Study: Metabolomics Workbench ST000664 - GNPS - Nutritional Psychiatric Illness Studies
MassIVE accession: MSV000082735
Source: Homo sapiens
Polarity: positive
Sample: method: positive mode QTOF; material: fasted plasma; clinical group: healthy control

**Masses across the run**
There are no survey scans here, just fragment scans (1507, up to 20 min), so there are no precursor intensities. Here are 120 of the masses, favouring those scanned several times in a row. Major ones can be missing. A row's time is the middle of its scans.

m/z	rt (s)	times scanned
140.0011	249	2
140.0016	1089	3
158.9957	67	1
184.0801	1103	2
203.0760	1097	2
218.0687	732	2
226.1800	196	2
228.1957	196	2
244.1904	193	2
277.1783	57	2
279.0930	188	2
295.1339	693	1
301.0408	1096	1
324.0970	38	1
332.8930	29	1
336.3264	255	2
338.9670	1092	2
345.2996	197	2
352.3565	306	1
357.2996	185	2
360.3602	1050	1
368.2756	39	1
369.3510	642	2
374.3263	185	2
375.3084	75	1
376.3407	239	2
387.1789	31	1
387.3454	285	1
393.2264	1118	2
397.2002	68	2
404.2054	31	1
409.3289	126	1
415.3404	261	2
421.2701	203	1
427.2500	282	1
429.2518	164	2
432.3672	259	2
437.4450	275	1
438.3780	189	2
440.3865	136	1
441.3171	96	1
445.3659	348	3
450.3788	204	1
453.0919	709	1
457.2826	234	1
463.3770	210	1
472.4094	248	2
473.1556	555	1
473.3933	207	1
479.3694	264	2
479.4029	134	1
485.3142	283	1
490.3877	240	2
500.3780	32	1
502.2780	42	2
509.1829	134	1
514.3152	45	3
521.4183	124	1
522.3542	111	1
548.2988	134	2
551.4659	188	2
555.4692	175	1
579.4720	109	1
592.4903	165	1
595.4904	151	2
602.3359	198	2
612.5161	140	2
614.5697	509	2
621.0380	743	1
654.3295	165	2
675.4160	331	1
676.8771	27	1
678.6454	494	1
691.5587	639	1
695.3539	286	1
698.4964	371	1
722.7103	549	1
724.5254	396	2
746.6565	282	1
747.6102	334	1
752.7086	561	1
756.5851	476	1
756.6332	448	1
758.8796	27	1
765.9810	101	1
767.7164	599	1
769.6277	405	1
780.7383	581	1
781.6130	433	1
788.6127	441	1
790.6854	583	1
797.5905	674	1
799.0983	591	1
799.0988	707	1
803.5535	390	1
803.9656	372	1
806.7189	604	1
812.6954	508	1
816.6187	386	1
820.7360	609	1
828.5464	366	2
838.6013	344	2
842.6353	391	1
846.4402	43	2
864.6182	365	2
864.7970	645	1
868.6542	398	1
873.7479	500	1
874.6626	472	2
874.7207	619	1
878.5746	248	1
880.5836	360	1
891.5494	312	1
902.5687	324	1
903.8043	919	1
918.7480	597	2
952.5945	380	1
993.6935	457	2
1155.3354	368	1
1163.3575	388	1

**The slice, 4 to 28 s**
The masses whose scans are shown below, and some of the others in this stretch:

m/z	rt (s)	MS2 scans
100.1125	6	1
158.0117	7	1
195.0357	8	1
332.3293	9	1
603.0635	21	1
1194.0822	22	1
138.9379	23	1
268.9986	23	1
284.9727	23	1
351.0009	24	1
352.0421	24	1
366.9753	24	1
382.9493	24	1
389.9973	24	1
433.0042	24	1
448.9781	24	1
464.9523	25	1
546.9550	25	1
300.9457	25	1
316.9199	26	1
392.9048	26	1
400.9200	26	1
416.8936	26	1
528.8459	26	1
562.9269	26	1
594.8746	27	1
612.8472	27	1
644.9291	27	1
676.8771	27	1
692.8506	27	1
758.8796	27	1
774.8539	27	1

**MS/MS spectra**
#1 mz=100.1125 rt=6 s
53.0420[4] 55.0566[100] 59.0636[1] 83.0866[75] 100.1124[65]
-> Composition C6H14N+; not identified further.

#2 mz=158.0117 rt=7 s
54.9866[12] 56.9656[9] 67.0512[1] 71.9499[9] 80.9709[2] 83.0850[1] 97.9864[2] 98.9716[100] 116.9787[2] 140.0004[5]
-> Likely inorganic or metal-containing ion. Estimated probability 0.80.

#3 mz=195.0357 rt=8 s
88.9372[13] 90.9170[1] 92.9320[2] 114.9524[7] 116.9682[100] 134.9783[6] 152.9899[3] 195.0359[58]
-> Likely inorganic or metal-containing ion. Estimated probability 0.80.

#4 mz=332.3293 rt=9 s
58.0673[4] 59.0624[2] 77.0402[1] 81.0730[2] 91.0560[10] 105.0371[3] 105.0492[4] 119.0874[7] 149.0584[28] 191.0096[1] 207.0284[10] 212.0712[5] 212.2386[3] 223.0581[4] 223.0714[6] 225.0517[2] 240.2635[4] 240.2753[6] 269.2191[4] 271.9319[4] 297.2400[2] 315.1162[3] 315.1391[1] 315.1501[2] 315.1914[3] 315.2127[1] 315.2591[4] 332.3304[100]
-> Best ion formula, uncertain: C23H42N+.

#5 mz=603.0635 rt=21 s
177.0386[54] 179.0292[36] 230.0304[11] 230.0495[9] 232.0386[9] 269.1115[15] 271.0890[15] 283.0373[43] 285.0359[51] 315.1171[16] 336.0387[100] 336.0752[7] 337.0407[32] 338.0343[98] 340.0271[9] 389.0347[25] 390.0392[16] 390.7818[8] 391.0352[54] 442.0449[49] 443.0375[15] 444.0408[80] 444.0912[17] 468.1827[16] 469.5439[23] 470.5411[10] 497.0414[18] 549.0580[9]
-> Likely inorganic or metal-containing ion. A better scan would help confirm this. Estimated probability 0.78.

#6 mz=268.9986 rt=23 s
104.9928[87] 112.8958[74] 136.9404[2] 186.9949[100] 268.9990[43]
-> Likely salt cluster ion: C6H9O6Na4+. Estimated probability 0.97.

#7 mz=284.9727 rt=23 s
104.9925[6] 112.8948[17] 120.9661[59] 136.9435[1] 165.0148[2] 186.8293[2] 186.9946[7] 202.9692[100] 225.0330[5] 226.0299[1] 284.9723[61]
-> Likely inorganic or metal-containing ion. Estimated probability 0.80.

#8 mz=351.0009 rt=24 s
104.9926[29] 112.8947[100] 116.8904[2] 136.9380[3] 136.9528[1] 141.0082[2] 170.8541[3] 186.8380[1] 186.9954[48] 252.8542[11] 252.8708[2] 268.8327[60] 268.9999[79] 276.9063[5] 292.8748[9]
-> Likely inorganic or metal-containing ion. Estimated probability 0.80.

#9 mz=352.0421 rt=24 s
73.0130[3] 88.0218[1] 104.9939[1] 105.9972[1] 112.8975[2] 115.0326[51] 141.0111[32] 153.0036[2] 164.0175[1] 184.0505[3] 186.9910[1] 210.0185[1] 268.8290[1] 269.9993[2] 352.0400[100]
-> Meloxicam, C14H13N3O4S2, [M+H]+, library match (level 2). SMILES Cc1cnc(NC(=O)C2=C(O)c3ccccc3S(=O)(=O)N2C)s1 Could also be Cc1cnc(NC(=O)C2C(=O)c3ccccc3S(=O)(=O)N2C)s1.
Peaks:
  352.0400 C14H14N3O4S2+ precursor
  184.0505 C10H6N3O+
  153.0036 C4H9O2S2+
  141.0111 C5H5N2OS+
  115.0326 C4H7N2S+
  88.0218 C3H6NS+

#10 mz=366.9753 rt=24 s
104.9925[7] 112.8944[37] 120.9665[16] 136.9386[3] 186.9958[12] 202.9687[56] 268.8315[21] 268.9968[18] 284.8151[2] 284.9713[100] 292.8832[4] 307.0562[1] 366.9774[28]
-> Likely inorganic or metal-containing ion. Estimated probability 0.80.

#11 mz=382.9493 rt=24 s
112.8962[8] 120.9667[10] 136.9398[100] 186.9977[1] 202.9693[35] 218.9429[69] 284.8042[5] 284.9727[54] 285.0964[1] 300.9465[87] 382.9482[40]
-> Likely inorganic or metal-containing ion. Estimated probability 0.80.

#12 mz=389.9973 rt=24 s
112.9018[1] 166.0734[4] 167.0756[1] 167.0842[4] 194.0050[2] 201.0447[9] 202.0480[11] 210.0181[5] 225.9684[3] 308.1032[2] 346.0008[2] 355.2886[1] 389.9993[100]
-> Elutes with scan 9, and the two masses fit one molecule, C14H13N3O4S2, as [M+H]+ there and [M+K]+ here. So this ion is probably C14H13KN3O4S2+.

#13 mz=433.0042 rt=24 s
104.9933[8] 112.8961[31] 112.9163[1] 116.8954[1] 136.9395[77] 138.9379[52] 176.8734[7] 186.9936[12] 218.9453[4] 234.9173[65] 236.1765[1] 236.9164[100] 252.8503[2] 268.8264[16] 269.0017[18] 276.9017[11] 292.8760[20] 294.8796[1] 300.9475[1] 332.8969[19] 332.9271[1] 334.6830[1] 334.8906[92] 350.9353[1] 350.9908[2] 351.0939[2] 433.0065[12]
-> Likely inorganic or metal-containing ion. Estimated probability 0.80.

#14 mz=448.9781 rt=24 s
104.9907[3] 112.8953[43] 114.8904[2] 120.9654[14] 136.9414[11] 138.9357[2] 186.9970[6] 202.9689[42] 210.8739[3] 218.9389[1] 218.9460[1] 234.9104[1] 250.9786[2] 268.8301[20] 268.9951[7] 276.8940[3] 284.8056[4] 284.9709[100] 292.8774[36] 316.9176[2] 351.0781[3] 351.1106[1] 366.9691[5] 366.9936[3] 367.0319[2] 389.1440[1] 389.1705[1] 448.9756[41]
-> Likely inorganic or metal-containing ion. Estimated probability 0.80.

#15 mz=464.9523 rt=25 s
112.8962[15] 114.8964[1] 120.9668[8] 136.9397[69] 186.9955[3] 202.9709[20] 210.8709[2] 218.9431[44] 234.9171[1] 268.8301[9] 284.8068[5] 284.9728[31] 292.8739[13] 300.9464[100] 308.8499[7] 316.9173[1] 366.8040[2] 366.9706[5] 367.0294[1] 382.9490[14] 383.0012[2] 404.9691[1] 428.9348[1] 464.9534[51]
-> Likely inorganic or metal-containing ion. Estimated probability 0.80.

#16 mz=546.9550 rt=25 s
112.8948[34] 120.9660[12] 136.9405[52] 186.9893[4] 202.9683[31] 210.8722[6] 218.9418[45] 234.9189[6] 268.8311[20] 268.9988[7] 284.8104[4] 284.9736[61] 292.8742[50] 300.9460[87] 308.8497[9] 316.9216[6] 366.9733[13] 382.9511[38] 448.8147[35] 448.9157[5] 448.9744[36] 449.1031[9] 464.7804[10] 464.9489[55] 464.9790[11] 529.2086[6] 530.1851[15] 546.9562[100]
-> Likely inorganic or metal-containing ion. Estimated probability 0.80.

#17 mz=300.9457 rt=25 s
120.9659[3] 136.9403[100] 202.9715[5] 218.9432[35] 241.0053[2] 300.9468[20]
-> Likely inorganic or metal-containing ion. Estimated probability 0.80.

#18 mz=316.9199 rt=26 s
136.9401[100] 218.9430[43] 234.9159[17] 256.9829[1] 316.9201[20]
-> Likely salt cluster ion: C4H9O8PNaK2+. Estimated probability 0.97.

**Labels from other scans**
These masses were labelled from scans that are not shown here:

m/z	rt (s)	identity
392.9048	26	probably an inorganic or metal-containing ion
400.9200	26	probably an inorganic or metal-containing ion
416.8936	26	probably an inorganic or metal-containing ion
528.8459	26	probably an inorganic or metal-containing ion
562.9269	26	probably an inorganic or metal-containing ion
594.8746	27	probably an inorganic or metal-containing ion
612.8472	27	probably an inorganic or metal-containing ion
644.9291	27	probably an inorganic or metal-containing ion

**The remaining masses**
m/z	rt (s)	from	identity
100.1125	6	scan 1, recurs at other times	probably C6H14N+ (perhaps background, or a peak's tail)
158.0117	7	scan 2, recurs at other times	probably an inorganic or metal-containing ion (perhaps background, or a peak's tail)
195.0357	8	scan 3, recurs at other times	probably an inorganic or metal-containing ion (perhaps background, or a peak's tail)
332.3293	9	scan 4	tentatively C23H42N+
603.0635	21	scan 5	probably an inorganic or metal-containing ion
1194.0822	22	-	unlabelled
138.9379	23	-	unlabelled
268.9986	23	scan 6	probably a salt cluster ion
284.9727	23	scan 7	probably an inorganic or metal-containing ion
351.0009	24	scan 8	probably an inorganic or metal-containing ion
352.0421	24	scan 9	putatively Meloxicam or an isomer, C14H13N3O4S2 [M+H]+
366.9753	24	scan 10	probably an inorganic or metal-containing ion
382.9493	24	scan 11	probably an inorganic or metal-containing ion
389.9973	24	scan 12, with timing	probably [M+K]+ of the molecule that gives 352.0421 (putatively Meloxicam or an isomer)
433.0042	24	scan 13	probably an inorganic or metal-containing ion
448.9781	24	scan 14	probably an inorganic or metal-containing ion
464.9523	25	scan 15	probably an inorganic or metal-containing ion
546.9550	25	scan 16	probably an inorganic or metal-containing ion
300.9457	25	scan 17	probably an inorganic or metal-containing ion
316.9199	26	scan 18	probably a salt cluster ion
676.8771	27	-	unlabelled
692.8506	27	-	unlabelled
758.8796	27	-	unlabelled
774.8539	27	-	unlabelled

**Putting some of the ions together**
- At 24 s, 2 masses probably come from one molecule, putatively Meloxicam or an isomer (C14H13N3O4S2): 352.0421 [M+H]+ and 389.9973 [M+K]+.